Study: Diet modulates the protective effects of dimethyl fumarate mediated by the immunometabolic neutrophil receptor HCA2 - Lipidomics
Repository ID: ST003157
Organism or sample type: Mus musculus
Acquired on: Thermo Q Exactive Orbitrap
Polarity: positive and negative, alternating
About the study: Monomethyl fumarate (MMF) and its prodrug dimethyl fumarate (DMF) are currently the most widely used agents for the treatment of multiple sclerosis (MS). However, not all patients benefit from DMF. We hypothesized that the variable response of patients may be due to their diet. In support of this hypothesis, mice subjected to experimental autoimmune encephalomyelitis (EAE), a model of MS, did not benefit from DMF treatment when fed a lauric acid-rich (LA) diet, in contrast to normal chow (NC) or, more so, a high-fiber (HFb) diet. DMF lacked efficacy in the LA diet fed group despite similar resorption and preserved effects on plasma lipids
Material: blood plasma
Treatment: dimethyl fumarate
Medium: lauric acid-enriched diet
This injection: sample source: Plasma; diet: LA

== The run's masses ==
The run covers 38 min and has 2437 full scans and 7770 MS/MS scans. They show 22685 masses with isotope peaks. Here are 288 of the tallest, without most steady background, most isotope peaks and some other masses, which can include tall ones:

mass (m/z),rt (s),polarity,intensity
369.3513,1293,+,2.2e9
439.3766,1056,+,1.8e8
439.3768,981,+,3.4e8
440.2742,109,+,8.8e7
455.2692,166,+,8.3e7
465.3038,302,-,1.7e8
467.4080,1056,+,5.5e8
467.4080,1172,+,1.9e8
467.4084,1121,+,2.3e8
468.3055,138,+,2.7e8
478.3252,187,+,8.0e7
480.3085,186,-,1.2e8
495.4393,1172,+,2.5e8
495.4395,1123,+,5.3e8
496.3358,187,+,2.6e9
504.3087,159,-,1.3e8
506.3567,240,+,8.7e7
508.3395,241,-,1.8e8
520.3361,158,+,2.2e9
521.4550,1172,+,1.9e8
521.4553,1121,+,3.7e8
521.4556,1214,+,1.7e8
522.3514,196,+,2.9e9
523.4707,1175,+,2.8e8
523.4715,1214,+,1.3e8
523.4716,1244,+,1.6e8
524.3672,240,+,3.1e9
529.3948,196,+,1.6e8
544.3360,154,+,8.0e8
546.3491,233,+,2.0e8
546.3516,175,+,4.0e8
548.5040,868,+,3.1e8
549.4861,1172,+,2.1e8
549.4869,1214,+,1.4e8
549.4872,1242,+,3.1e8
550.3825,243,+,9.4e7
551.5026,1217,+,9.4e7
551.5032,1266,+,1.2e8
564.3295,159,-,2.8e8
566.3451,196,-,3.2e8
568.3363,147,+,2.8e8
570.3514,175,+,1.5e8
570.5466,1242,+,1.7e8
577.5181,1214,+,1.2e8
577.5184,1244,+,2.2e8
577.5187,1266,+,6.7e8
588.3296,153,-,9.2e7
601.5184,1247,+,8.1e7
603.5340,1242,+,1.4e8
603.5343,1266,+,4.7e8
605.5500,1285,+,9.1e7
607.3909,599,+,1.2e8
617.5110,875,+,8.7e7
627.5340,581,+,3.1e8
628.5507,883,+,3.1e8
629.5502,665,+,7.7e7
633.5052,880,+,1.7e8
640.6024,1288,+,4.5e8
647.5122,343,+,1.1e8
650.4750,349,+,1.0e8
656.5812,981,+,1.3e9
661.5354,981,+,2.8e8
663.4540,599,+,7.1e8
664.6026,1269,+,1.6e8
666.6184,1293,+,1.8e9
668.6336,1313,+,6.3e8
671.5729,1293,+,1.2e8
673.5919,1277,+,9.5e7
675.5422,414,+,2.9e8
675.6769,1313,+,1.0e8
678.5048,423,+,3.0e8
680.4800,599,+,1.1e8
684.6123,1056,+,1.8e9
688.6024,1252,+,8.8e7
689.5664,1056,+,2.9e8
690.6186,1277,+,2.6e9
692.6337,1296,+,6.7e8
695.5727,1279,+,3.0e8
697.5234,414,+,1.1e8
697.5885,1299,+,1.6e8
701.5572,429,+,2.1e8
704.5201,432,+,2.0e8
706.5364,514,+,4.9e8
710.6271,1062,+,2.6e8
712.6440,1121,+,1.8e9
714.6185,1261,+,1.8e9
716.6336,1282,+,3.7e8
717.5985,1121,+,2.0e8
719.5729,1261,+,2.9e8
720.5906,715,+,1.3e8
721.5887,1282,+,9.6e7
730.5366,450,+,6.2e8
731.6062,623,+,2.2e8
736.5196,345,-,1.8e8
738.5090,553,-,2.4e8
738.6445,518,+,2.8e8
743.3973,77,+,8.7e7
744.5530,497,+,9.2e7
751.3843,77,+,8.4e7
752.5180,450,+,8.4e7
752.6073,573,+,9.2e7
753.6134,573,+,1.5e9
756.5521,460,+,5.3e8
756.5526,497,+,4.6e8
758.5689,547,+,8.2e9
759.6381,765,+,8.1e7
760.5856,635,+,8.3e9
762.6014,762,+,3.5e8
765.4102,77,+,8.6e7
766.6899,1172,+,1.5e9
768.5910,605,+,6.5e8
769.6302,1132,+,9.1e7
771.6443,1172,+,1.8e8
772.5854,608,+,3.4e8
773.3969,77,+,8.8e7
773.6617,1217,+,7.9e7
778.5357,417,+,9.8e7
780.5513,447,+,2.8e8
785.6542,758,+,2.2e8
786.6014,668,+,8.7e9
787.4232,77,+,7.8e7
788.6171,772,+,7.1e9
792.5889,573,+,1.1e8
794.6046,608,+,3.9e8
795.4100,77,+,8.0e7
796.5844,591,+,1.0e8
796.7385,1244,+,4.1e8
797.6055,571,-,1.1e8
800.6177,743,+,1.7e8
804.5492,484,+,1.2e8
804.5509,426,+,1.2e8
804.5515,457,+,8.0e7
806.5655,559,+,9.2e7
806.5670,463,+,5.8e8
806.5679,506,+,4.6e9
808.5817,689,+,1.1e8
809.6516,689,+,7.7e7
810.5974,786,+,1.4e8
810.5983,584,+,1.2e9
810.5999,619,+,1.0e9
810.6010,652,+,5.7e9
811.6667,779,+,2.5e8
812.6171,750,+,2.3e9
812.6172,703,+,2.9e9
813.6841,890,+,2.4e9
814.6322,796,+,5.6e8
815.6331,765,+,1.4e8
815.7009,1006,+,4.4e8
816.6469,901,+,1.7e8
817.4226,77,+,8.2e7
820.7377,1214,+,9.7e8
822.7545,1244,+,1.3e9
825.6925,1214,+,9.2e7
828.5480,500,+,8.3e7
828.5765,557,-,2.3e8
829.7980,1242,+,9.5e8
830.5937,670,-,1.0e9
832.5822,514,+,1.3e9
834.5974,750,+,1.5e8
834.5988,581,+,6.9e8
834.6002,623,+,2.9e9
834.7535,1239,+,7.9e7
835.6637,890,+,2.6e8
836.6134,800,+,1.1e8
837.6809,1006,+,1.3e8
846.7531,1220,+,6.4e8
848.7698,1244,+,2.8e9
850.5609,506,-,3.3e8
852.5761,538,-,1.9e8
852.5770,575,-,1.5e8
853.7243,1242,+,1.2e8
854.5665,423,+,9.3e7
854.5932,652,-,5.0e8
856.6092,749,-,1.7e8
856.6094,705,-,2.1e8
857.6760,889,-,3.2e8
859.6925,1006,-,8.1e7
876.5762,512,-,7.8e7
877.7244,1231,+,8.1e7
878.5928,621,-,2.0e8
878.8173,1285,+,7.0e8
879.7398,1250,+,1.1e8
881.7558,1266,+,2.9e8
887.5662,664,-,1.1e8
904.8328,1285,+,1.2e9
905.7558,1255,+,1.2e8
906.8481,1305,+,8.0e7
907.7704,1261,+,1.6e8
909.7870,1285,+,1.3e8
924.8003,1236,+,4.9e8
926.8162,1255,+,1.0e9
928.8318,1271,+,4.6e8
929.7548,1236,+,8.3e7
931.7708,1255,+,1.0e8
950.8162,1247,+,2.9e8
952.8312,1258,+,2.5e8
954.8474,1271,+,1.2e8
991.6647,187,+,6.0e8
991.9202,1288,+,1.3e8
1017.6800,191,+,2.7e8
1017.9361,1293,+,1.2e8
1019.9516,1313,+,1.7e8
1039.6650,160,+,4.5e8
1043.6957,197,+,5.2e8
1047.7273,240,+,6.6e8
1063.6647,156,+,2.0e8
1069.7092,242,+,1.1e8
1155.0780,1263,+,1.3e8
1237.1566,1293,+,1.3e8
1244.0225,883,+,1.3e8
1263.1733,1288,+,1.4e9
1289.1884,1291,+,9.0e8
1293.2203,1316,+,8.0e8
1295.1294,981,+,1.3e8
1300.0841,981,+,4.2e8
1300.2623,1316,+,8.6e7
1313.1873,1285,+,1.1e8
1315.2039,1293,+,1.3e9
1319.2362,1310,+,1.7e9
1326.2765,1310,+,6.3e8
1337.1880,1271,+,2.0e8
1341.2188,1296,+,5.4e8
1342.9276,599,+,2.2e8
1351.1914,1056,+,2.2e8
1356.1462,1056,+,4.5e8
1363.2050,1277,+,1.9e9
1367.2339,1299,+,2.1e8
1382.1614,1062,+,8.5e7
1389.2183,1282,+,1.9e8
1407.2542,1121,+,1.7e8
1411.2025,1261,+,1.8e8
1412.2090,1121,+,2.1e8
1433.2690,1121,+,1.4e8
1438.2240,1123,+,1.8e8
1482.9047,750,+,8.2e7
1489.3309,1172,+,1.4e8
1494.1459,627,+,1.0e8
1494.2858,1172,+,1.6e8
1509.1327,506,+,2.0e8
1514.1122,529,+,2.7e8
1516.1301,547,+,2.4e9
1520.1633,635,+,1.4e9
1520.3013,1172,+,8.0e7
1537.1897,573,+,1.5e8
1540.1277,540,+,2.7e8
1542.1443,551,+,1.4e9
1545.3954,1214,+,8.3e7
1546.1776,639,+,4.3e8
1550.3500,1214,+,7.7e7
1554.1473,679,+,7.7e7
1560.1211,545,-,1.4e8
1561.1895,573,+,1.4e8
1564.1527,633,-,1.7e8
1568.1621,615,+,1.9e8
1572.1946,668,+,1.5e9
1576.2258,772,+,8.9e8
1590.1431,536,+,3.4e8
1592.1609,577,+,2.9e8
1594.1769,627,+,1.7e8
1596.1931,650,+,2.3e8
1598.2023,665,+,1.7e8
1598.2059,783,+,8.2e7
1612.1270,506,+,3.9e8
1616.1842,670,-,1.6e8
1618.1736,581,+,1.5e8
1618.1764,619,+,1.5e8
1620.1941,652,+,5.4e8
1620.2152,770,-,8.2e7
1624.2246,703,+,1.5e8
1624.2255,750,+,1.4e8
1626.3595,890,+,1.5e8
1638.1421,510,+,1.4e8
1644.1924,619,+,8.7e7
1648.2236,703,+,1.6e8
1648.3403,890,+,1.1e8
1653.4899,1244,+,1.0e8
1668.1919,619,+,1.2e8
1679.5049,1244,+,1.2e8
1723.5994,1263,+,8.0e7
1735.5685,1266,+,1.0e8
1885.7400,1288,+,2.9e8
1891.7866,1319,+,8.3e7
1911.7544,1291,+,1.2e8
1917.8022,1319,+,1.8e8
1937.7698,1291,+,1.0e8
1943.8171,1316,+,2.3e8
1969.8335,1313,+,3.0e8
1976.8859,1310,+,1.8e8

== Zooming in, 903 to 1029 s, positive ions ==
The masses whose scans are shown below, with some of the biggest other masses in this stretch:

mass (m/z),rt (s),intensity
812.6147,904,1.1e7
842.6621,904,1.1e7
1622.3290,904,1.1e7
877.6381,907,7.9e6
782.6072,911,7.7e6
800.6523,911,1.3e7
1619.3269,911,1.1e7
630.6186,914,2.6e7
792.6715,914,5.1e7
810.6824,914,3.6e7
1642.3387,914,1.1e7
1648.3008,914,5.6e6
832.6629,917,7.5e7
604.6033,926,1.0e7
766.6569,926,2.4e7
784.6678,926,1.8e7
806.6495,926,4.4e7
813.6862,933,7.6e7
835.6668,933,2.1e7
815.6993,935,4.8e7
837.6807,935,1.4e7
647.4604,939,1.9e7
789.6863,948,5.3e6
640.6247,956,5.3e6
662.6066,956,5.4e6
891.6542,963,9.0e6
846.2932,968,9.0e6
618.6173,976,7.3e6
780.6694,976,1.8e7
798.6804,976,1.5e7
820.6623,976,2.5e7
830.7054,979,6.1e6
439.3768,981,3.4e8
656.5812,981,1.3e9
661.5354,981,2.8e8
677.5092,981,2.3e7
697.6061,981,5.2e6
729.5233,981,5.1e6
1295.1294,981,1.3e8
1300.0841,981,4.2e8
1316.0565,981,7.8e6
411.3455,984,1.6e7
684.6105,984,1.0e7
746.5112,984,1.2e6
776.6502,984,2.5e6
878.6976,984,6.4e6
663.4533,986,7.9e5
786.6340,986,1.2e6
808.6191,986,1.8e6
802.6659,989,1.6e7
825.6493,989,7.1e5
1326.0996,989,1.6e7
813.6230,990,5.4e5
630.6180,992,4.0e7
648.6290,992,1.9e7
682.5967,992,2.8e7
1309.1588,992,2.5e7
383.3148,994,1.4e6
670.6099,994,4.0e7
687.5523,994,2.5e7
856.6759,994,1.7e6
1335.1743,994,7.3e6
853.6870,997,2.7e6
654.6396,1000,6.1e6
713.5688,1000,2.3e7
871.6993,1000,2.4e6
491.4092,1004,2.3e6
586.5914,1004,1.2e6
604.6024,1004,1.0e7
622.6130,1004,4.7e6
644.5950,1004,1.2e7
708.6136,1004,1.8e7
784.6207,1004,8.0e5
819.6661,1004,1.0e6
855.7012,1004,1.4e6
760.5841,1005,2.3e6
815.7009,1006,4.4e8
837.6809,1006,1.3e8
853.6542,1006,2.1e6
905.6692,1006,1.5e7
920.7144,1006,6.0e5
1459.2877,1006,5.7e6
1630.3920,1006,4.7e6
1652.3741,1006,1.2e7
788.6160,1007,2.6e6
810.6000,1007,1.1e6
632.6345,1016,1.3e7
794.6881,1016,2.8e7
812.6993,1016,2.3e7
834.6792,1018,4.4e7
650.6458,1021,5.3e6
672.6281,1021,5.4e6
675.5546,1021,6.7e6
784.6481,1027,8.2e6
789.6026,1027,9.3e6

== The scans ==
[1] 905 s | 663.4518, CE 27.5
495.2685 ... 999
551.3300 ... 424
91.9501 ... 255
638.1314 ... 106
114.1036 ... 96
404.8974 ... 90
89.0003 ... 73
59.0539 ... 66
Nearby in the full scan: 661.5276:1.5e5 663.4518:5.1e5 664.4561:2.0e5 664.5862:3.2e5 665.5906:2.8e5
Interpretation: Likely Tris(2,4-di-tert-butylphenyl)phosphate, CC(C)(C)c1ccc(OP(=O)(Oc2ccc(C(C)(C)C)cc2C(C)(C)C)Oc2ccc(C(C)(C)C)cc2C(C)(C)C)c(C(C)(C)C)c1 or a close isomer (C42H63O4P, [M+H]+).
Chance of each structure for C42H63O4P [M+H]+:
- Tris(2,4-di-tert-butylphenyl)phosphate, CC(C)(C)c1ccc(OP(=O)(Oc2ccc(C(C)(C)C)cc2C(C)(C)C)Oc2ccc(C(C)(C)C)cc2C(C)(C)C)c(C(C)(C)C)c1, p=37%
- tris(3,5-ditert-butylphenyl) phosphate, CC(C)(C)c1cc(OP(=O)(Oc2cc(C(C)(C)C)cc(C(C)(C)C)c2)Oc2cc(C(C)(C)C)cc(C(C)(C)C)c2)cc(C(C)(C)C)c1, p=4%
- other, p=59%
Annotated peaks:
- 551.3300 C34H48O4P+
- 495.2685 C30H40O4P+

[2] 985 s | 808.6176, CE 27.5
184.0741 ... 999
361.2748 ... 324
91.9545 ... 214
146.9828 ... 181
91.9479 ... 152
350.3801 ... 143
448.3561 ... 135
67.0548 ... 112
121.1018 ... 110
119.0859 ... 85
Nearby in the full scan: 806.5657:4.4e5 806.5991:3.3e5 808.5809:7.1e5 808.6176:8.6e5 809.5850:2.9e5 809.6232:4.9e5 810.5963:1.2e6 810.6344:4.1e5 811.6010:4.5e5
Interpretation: Ion formula C45H88NNaO7P+; adduct and structure open. Likely class: Glycerophospholipids. Another ion of the same compound would help confirm this.
Annotated peaks:
- 448.3561 C24H51NO4P+
- 350.3801 C24H48N+
- 146.9828 C2H5NaO4P+
- 121.1018 C9H13+
- 119.0859 C9H11+
- 67.0548 C5H7+

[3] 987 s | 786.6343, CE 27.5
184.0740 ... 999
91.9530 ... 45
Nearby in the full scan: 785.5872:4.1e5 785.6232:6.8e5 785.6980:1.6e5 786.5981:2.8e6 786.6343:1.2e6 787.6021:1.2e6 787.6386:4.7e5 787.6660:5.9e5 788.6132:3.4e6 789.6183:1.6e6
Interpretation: Likely formula C45H88NO7P ([M+H]+, ion C45H89NO7P+). Likely class: Glycerophospholipids.
Annotated peaks:
- 184.0740 C5H15NO4P+

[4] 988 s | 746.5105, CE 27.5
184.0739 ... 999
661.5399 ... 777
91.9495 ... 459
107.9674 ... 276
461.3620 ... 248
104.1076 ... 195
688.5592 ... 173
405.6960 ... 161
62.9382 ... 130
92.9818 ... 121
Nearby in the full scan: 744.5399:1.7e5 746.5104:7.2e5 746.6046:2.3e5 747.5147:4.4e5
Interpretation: Level 4: C43H73NO7P+.
Annotated peaks:
- 461.3620 C29H49O4+
- 184.0739 C5H15NO4P+
- 104.1076 C5H14NO+

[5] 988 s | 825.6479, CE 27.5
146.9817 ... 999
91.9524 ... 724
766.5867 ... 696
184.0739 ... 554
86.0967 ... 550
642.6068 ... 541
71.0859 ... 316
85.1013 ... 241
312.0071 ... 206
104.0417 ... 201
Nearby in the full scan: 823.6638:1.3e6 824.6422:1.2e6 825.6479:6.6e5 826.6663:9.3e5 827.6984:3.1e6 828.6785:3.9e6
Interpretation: Tentative composition C47H90N2O7P+. Another ion of the same compound would help confirm this.

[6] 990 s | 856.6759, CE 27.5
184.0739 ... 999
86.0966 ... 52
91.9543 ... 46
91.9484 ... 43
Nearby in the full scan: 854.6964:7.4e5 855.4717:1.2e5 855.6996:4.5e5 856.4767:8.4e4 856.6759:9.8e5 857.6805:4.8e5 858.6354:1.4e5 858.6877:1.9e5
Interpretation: Ion formula C49H95NO8P+; adduct and structure open. Likely class: Glycerophospholipids.
Annotated peaks:
- 184.0739 C5H15NO4P+
- 86.0966 C5H12N+

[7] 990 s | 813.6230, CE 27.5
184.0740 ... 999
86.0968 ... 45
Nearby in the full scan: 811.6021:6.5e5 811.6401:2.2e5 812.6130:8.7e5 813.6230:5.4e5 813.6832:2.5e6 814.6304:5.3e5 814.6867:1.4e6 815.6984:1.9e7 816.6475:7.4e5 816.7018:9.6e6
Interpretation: [M+H]+ of PC 38:3, C46H86NO8P. The selected precursor is its M+1 isotope peak. The spectrum may be mixed.

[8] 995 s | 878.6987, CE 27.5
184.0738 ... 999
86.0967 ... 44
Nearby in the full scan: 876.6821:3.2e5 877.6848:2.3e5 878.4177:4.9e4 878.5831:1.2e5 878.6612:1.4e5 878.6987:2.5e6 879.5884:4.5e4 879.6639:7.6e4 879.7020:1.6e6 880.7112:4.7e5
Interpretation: [M+H]+ of PC O-44:5, C52H96NO7P.
Annotated peaks:
- 184.0738 C5H15NO4P+
- 86.0967 C5H12N+

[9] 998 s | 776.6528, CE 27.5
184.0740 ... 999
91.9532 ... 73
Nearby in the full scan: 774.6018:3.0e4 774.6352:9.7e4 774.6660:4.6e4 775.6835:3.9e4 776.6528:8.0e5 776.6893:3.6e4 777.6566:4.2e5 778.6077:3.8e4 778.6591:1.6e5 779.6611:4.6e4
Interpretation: ether phosphatidylcholine; PC O-36:0; C44H90NO7P; [M+H]+.
Annotated peaks:
- 184.0740 C5H15NO4P+

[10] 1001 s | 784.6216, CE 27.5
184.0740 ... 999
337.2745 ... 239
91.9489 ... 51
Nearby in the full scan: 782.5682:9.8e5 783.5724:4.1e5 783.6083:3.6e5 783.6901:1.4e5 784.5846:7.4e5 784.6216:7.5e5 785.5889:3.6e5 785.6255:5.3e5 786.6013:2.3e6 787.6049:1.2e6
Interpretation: Ion formula C45H87NO7P+; adduct and structure open. Likely class: Glycerophospholipids.
Annotated peaks:
- 337.2745 C21H37O3+
- 184.0740 C5H15NO4P+

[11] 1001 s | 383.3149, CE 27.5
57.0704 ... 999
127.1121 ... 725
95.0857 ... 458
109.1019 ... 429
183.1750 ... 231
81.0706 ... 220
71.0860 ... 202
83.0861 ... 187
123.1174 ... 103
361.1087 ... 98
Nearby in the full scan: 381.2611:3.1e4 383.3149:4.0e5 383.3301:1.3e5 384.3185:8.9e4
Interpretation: Tentative composition C23H43O4+.
Annotated peaks:
- 183.1750 C12H23O+
- 127.1121 C8H15O+
- 123.1174 C9H15+
- 109.1019 C8H13+
- 95.0857 C7H11+
- 83.0861 C6H11+
- 81.0706 C6H9+
- 71.0860 C5H11+
- 57.0704 C4H9+

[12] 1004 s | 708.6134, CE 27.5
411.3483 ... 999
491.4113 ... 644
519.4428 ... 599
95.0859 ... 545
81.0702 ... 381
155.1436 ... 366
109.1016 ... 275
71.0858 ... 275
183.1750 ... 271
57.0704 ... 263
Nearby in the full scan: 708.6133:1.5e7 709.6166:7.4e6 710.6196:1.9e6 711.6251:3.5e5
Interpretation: triacylglycerol; TG 40:2; C43H78O6; [M+NH4]+. Only the total of carbons and double bonds is known.
Annotated peaks:
- 519.4428 C33H59O4+
- 491.4113 C31H55O4+
- 411.3483 C25H47O4+
- 183.1750 C12H23O+
- 155.1436 C10H19O+
- 109.1016 C8H13+
- 95.0859 C7H11+
- 81.0702 C6H9+
- 71.0858 C5H11+
- 57.0704 C4H9+

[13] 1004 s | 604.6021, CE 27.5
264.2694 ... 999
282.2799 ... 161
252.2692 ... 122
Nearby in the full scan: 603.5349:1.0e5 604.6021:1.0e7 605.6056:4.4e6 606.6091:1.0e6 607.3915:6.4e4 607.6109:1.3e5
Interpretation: Lipid: Cer 18:1;O2/22:0 (C40H79NO3, [M+H-H2O]+). Double-bond positions are not determined.
Annotated peaks:
- 282.2799 C18H36NO+
- 264.2694 C18H34N+
- 252.2692 C17H34N+

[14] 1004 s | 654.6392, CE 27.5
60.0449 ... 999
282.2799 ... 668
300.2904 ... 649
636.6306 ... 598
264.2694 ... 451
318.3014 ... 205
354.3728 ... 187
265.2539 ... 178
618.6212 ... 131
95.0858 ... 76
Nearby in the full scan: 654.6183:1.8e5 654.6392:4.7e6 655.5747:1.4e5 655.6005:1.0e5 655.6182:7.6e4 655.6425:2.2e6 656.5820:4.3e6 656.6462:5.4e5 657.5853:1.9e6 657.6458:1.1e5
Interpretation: Likely formula C41H83NO4 ([M+H]+, ion C41H84NO4+). Likely class: Sphingolipids.
Annotated peaks:
- 636.6306 C41H82NO3+ loss of H2O
- 618.6212 C41H80NO2+ loss of 2 H2O
- 354.3728 C23H48NO+
- 318.3014 C18H40NO3+
- 300.2904 C18H38NO2+
- 282.2799 C18H36NO+
- 265.2539 C18H33O+
- 264.2694 C18H34N+
- 95.0858 C7H11+
- 60.0449 C2H6NO+

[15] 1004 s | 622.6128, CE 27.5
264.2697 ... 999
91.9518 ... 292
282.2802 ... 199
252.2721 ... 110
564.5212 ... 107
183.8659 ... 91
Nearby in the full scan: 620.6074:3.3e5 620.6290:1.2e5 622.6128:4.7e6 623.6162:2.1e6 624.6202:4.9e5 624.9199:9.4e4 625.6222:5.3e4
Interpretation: Cer 18:1;O2/22:0, C40H79NO3, [M+H]+; ceramide by its class-specific fragments.
Annotated peaks:
- 282.2802 C18H36NO+
- 264.2697 C18H34N+

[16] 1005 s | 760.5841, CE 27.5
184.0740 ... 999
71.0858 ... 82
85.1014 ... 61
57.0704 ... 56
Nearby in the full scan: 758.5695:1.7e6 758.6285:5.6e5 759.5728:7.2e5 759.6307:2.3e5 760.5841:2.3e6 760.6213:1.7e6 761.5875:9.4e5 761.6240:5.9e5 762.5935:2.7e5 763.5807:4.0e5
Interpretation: Level 3: PC 34:1 | C42H82NO8P | [M+H]+. Only the total of carbons and double bonds is known.
Annotated peaks:
- 184.0740 C5H15NO4P+
- 85.1014 C6H13+
- 71.0858 C5H11+
- 57.0704 C4H9+

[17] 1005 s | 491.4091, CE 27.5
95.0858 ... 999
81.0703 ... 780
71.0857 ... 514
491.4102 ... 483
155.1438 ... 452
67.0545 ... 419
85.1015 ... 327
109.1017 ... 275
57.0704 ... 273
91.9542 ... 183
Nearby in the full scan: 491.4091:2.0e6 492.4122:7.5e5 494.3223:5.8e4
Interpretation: Likely formula C31H56O5 ([M+H-H2O]+, ion C31H55O4+). Likely class: Glycerolipids.
Annotated peaks:
- 491.4102 precursor
- 155.1438 C10H19O+
- 109.1017 C8H13+
- 95.0858 C7H11+
- 85.1015 C6H13+
- 81.0703 C6H9+
- 71.0857 C5H11+
- 67.0545 C5H7+
- 57.0704 C4H9+

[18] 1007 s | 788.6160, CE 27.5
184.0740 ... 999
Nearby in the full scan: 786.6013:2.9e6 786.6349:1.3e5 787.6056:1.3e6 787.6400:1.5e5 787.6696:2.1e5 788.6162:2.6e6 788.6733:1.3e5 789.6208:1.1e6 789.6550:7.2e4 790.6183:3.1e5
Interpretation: Fragments are those of a phosphatidylcholine. Mass fits PC 36:1, C44H86NO8P, as [M+H]+.
Annotated peaks:
- 184.0740 C5H15NO4P+

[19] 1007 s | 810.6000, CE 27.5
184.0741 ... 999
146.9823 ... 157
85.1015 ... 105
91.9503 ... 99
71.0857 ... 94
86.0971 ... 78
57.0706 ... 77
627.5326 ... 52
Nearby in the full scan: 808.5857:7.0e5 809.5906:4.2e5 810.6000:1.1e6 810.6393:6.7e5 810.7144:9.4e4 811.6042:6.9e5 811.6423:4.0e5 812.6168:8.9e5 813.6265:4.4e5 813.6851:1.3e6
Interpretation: Likely formula C46H84NO8P ([M+H]+, ion C46H85NO8P+). Likely class: Glycerophospholipids.
Annotated peaks:
- 184.0741 C5H15NO4P+
- 86.0971 C5H12N+
- 85.1015 C6H13+
- 71.0857 C5H11+
- 57.0706 C4H9+

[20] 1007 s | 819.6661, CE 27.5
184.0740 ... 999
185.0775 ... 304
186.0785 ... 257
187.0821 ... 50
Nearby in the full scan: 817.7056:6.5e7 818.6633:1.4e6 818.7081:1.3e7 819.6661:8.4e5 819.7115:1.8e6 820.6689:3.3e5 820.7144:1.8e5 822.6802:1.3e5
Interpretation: [M+H]+ of PC 38:0, C46H92NO8P. The selected precursor is its M+1 isotope peak. The spectrum may be mixed.

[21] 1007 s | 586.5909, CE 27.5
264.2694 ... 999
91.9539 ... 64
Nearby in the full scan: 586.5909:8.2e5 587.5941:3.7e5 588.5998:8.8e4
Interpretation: Tentatively the lipid Cer 40:1;O2 (C40H79NO3, [M+H-2H2O]+).
Annotated peaks:
- 264.2694 C18H34N+

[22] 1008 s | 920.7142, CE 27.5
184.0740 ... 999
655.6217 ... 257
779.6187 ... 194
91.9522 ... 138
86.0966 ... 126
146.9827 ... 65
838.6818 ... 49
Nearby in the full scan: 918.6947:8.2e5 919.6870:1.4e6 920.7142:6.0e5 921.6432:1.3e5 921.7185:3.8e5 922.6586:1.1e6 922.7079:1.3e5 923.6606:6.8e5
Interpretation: Likely formula C54H98NO8P ([M+H]+, ion C54H99NO8P+). Likely class: Glycerophospholipids. A better scan would help confirm this.
Annotated peaks:
- 838.6818 C53H93NO4P+
- 184.0740 C5H15NO4P+
- 86.0966 C5H12N+

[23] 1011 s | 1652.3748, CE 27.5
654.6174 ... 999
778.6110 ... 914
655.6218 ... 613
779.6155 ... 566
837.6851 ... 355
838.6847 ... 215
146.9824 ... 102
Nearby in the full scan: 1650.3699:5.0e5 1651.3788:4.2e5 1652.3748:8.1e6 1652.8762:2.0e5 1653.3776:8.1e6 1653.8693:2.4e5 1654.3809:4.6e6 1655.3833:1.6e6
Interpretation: Ion formula C94H190N4NaO12P2+; adduct and structure open. Another ion of the same compound would help confirm this. Some main peaks are unassigned, so the spectrum may be mixed.

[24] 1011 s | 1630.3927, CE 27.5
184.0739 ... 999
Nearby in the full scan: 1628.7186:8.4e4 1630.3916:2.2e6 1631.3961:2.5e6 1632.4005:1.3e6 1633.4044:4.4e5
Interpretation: Likely the lipid SM 42:1;O2 (C47H95N2O6P, [2M+H]+). Another ion of the same compound would help confirm this.

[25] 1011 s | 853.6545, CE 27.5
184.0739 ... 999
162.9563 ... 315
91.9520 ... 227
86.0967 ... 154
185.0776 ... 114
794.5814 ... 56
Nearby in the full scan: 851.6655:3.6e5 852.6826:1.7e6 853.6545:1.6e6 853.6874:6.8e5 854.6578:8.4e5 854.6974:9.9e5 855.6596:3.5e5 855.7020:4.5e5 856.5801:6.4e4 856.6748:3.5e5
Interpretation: Elutes with scan 24, and together they fit one molecule, C47H95N2O6P, as [2M+H]+ there and [M+K]+ here. Likely the lipid SM 42:1;O2 (C47H95N2O6P, [M+K]+). Another ion of the same compound would help confirm this.
Annotated peaks:
- 794.5814 C44H86KNO6P+ loss of C3H9N
- 162.9563 C2H5KO4P+
- 86.0967 C5H12N+

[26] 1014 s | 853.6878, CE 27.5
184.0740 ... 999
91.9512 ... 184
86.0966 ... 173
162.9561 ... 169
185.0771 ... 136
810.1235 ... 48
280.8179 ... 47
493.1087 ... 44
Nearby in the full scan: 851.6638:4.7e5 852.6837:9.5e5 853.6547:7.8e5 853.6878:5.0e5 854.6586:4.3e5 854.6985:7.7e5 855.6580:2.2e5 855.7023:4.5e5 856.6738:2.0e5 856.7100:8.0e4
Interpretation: Likely the lipid PC O-42:4 (C50H94NO7P, [M+H]+). The selected precursor is its M+1 isotope peak. The spectrum may be mixed.

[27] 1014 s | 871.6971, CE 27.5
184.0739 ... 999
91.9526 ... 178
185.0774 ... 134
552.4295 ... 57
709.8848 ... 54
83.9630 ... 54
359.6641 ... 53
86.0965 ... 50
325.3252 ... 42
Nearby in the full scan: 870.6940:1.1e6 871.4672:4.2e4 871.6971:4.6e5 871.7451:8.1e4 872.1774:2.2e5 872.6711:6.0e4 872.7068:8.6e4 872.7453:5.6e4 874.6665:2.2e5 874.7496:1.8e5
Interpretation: [M+H]+ of PC 42:2, C50H96NO8P. The selected precursor is its M+1 isotope peak.

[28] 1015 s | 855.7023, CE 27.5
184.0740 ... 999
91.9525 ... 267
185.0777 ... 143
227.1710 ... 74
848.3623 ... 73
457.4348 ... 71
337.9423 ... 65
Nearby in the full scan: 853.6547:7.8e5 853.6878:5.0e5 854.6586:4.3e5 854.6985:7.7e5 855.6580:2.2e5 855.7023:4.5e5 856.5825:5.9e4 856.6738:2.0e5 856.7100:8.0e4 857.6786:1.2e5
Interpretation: Likely the lipid PC O-42:3 (C50H96NO7P, [M+H]+). The selected precursor is its M+1 isotope peak.

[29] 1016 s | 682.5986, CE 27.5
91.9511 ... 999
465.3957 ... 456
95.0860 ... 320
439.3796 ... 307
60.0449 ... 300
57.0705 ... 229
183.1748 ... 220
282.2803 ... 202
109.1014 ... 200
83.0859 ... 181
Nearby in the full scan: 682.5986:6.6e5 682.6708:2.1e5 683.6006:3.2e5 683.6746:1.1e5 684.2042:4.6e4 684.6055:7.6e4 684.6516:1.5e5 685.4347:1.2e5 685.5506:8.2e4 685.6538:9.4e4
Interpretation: Ion formula C41H80NO6+; adduct and structure open. Likely class: Glycerolipids.
Annotated peaks:
- 465.3957 C29H53O4+
- 439.3796 C27H51O4+
- 282.2803 C18H36NO+
- 183.1748 C12H23O+
- 109.1014 C8H13+
- 95.0860 C7H11+
- 83.0859 C6H11+
- 57.0705 C4H9+

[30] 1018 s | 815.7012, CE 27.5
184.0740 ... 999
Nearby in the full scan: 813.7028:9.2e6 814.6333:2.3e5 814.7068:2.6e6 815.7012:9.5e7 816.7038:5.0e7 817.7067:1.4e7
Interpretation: Elutes with scan 24, and together they fit one molecule, C47H95N2O6P, as [2M+H]+ there and [M+H]+ here. [M+H]+ of SM 42:1;O2, C47H95N2O6P.
Annotated peaks:
- 184.0740 C5H15NO4P+

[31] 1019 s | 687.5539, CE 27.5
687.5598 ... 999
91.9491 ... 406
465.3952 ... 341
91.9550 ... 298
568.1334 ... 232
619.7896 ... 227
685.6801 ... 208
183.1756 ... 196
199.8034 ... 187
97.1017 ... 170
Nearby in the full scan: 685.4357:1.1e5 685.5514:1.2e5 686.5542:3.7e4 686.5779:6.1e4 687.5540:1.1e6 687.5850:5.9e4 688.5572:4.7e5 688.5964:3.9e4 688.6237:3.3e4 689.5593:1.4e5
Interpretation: Tentative composition C41H76NaO6+. Another ion of the same compound would help confirm this. Some main peaks are unassigned, so the spectrum may be mixed.

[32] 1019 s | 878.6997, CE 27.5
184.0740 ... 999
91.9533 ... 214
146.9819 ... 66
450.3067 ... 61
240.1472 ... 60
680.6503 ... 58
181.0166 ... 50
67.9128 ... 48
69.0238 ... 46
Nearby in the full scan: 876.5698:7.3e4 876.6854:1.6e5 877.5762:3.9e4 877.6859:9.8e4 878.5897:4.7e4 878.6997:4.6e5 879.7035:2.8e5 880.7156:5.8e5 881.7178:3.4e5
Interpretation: Likely formula C52H96NO7P ([M+H]+, ion C52H97NO7P+).
Annotated peaks:
- 184.0740 C5H15NO4P+

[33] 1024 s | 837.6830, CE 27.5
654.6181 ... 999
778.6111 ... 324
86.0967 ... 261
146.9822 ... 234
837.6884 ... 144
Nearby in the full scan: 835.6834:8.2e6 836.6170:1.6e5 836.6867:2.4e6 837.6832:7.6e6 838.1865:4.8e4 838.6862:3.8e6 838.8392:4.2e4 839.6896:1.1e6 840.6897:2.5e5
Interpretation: Likely the lipid SM 42:1;O2 (C47H95N2O6P, [M+Na]+).
Annotated peaks:
- 837.6884 precursor
- 778.6111 C44H86NNaO6P+ loss of C3H9N
- 146.9822 C2H5NaO4P+
- 86.0967 C5H12N+

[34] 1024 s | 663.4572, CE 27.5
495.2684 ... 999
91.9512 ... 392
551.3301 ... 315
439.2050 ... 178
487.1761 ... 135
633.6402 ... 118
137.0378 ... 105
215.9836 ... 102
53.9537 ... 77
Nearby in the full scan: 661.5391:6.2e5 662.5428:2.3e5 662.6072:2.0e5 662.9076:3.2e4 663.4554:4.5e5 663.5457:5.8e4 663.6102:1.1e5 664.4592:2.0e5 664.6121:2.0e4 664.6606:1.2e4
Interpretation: Likely Tris(2,4-di-tert-butylphenyl)phosphate, CC(C)(C)c1ccc(OP(=O)(Oc2ccc(C(C)(C)C)cc2C(C)(C)C)Oc2ccc(C(C)(C)C)cc2C(C)(C)C)c(C(C)(C)C)c1 or a close isomer (C42H63O4P, [M+H]+).
Chance of each structure for C42H63O4P [M+H]+:
- Tris(2,4-di-tert-butylphenyl)phosphate, CC(C)(C)c1ccc(OP(=O)(Oc2ccc(C(C)(C)C)cc2C(C)(C)C)Oc2ccc(C(C)(C)C)cc2C(C)(C)C)c(C(C)(C)C)c1, p=37%
- tris(3,5-ditert-butylphenyl) phosphate, CC(C)(C)c1cc(OP(=O)(Oc2cc(C(C)(C)C)cc(C(C)(C)C)c2)Oc2cc(C(C)(C)C)cc(C(C)(C)C)c2)cc(C(C)(C)C)c1, p=4%
- other, p=59%
Annotated peaks:
- 551.3301 C34H48O4P+
- 495.2684 C30H40O4P+
- 439.2050 C26H32O4P+

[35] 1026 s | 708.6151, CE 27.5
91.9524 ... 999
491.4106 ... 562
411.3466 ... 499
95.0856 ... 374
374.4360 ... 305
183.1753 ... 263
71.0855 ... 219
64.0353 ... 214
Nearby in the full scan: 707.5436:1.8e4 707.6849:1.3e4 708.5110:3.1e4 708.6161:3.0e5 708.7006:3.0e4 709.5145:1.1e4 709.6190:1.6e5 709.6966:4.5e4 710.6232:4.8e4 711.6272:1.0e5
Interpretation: Ion formula C43H82NO6+; adduct and structure open. Likely class: Glycerolipids.
Annotated peaks:
- 491.4106 C31H55O4+
- 411.3466 C25H47O4+
- 183.1753 C12H23O+
- 95.0856 C7H11+
- 71.0855 C5H11+

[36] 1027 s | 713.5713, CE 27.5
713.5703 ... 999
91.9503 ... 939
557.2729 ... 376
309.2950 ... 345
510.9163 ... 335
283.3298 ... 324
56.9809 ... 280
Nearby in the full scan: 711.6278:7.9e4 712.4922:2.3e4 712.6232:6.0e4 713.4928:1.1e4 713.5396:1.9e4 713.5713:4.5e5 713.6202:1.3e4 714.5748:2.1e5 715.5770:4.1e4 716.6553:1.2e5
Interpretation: This mass peaks at the same time as that of scan 12, and the two masses fit one molecule, C43H78O6, as [M+NH4]+ there and [M+Na]+ here. So this ion is probably C43H78NaO6+.

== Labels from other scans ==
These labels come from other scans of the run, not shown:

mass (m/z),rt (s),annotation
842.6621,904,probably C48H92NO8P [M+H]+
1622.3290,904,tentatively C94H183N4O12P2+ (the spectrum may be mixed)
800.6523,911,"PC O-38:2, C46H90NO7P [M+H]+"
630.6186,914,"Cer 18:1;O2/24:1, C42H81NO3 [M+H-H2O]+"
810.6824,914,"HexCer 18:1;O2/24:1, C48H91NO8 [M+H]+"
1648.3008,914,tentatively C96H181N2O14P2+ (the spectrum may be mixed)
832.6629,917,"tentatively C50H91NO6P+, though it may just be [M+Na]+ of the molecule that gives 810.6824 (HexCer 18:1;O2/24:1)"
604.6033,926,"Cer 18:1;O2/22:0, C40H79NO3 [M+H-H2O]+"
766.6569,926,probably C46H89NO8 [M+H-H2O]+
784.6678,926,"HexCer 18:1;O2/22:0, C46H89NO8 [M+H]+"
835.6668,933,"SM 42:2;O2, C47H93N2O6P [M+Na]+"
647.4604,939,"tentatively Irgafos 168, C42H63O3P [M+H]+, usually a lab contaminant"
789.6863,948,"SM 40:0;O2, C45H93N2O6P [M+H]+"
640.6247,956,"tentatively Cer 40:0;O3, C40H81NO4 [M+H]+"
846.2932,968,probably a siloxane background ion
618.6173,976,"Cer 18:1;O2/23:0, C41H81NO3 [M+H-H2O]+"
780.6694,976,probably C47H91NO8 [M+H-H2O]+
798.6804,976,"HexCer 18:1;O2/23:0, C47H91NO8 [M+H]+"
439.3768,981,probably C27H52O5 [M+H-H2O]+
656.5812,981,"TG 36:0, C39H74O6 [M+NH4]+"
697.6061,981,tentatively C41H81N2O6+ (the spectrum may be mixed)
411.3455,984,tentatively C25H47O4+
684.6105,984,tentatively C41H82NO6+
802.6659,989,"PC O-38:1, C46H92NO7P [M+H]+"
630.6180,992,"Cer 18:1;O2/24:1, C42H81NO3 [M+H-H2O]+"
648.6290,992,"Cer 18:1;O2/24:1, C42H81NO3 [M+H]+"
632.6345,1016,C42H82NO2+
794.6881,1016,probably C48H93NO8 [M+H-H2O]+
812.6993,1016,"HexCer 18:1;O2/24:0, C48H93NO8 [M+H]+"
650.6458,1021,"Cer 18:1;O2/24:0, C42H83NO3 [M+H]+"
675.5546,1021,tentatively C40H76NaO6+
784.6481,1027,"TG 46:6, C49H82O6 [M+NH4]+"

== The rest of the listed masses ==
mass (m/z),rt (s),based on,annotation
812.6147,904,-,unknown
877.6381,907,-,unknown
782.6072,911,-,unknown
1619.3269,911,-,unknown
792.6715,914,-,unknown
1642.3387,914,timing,probably [2M+Na]+ of the molecule that gives 810.6824 (HexCer 18:1;O2/24:1)
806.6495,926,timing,probably [M+Na]+ of the molecule that gives 784.6678 (HexCer 18:1;O2/22:0)
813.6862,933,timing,probably [M+H]+ of the molecule that gives 835.6668 (SM 42:2;O2)
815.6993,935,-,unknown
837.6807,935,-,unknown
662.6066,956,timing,probably [M+Na]+ of the molecule that gives 640.6247 (tentatively Cer 40:0;O3)
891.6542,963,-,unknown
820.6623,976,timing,probably [M+Na]+ of the molecule that gives 798.6804 (HexCer 18:1;O2/23:0)
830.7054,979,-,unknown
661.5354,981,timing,probably [M+Na]+ of the molecule that gives 656.5812 (TG 36:0)
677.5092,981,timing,probably [M+K]+ of the molecule that gives 656.5812 (TG 36:0)
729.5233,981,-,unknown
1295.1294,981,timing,probably [2M+NH4]+ of the molecule that gives 656.5812 (TG 36:0)
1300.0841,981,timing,probably [2M+Na]+ of the molecule that gives 656.5812 (TG 36:0)
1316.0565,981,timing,probably [2M+K]+ of the molecule that gives 656.5812 (TG 36:0)
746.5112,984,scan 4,C43H73NO7P+
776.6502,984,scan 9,"PC O-36:0, C44H90NO7P [M+H]+"
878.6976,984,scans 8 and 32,"PC O-44:5, C52H96NO7P [M+H]+"
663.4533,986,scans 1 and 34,"likely Tris(2,4-di-tert-butylphenyl)phosphate or an isomer, C42H63O4P [M+H]+, usually a lab contaminant"
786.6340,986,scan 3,probably C45H88NO7P [M+H]+
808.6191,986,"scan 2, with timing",probably [M+Na]+ of the molecule that gives 786.6340 (C45H88NO7P)
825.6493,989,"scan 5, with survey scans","probably an isotope peak of 824.6458, and not the ion that its scan alone suggests"
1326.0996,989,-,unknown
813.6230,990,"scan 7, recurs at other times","perhaps an isotope peak of C46H87NO8P+ (perhaps background, or a peak's tail)"
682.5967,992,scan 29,C41H80NO6+
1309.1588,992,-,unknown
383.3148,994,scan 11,tentatively C23H43O4+
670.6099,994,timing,probably [M+Na]+ of the molecule that gives 648.6290 (Cer 18:1;O2/24:1)
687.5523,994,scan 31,tentatively C41H76NaO6+ (the spectrum may be mixed)
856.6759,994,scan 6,C49H95NO8P+
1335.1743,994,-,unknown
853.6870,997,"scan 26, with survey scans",probably an isotope peak of 852.6830
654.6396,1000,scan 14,probably C41H83NO4 [M+H]+
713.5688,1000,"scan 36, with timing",probably [M+Na]+ of the molecule that gives 708.6136 (TG 40:2)
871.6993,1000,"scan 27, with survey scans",probably an isotope peak of 870.6937
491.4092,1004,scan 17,probably C31H56O5 [M+H-H2O]+
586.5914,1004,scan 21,"tentatively Cer 40:1;O2, C40H79NO3 [M+H-2H2O]+"
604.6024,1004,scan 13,"Cer 18:1;O2/22:0, C40H79NO3 [M+H-H2O]+"
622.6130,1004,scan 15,"Cer 18:1;O2/22:0, C40H79NO3 [M+H]+"
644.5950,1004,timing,probably [M+Na]+ of the molecule that gives 622.6130 (Cer 18:1;O2/22:0)
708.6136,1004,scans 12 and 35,"TG 40:2, C43H78O6 [M+NH4]+"
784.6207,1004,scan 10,C45H87NO7P+
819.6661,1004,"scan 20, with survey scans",probably an isotope peak of 818.6636
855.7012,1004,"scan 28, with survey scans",probably an isotope peak of 854.6970
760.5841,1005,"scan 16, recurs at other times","PC 34:1, C42H82NO8P [M+H]+ (perhaps background, or a peak's tail)"
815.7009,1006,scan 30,"SM 42:1;O2, C47H95N2O6P [M+H]+"
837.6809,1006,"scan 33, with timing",probably [M+Na]+ of the molecule that gives 815.7009 (SM 42:1;O2)
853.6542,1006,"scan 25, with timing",probably [M+K]+ of the molecule that gives 815.7009 (SM 42:1;O2)
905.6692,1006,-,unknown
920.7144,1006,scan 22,probably C54H98NO8P [M+H]+
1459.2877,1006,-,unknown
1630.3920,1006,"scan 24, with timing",probably [2M+H]+ of the molecule that gives 815.7009 (SM 42:1;O2)
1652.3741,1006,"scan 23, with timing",probably [2M+Na]+ of the molecule that gives 815.7009 (SM 42:1;O2)
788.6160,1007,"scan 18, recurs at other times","PC 36:1, C44H86NO8P [M+H]+ (perhaps background, or a peak's tail)"
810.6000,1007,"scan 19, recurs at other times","probably C46H84NO8P [M+H]+ (perhaps background, or a peak's tail)"
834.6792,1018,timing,probably [M+Na]+ of the molecule that gives 812.6993 (HexCer 18:1;O2/24:0)
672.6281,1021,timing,probably [M+Na]+ of the molecule that gives 650.6458 (Cer 18:1;O2/24:0)
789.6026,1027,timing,probably [M+Na]+ of the molecule that gives 784.6481 (TG 46:6)

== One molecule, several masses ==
- At 914 s, 2 masses probably come from one molecule, HexCer 18:1;O2/24:1 (C48H91NO8): 810.6824 [M+H]+ and 1642.3387 [2M+Na]+.
- At 926 s, 2 masses probably come from one molecule, HexCer 18:1;O2/22:0 (C46H89NO8): 784.6678 [M+H]+ and 806.6495 [M+Na]+.
- At 933 s, 2 masses probably come from one molecule, SM 42:2;O2 (C47H93N2O6P): 835.6668 [M+Na]+ and 813.6862 [M+H]+.
- At 956 s, 2 masses probably come from one molecule, tentatively Cer 40:0;O3 (C40H81NO4): 640.6247 [M+H]+ and 662.6066 [M+Na]+.
- At 976 s, 2 masses probably come from one molecule, HexCer 18:1;O2/23:0 (C47H91NO8): 798.6804 [M+H]+ and 820.6623 [M+Na]+.
- At 981 s, 6 masses probably come from one molecule, TG 36:0 (C39H74O6): 656.5812 [M+NH4]+, 661.5354 [M+Na]+, 677.5092 [M+K]+, 1300.0841 [2M+Na]+, 1295.1294 [2M+NH4]+ and 1316.0565 [2M+K]+.
- At 986 s, 2 masses probably come from one molecule, C45H88NO7P: 786.6340 [M+H]+ and 808.6191 [M+Na]+.
- At 992 s, 2 masses probably come from one molecule, Cer 18:1;O2/24:1 (C42H81NO3): 648.6290 [M+H]+ and 670.6099 [M+Na]+.
- At 1004 s, 2 masses probably come from one molecule, TG 40:2 (C43H78O6): 708.6136 [M+NH4]+ and 713.5688 [M+Na]+.
- At 1004 s, 2 masses probably come from one molecule, Cer 18:1;O2/22:0 (C40H79NO3): 622.6130 [M+H]+ and 644.5950 [M+Na]+.
- At 1006 s, 5 masses probably come from one molecule, SM 42:1;O2 (C47H95N2O6P): 815.7009 [M+H]+, 837.6809 [M+Na]+, 853.6542 [M+K]+, 1630.3920 [2M+H]+ and 1652.3741 [2M+Na]+.
- At 1016 s, 2 masses probably come from one molecule, HexCer 18:1;O2/24:0 (C48H93NO8): 812.6993 [M+H]+ and 834.6792 [M+Na]+.
- At 1021 s, 2 masses probably come from one molecule, Cer 18:1;O2/24:0 (C42H83NO3): 650.6458 [M+H]+ and 672.6281 [M+Na]+.
- At 1027 s, 2 masses probably come from one molecule, TG 46:6 (C49H82O6): 784.6481 [M+NH4]+ and 789.6026 [M+Na]+.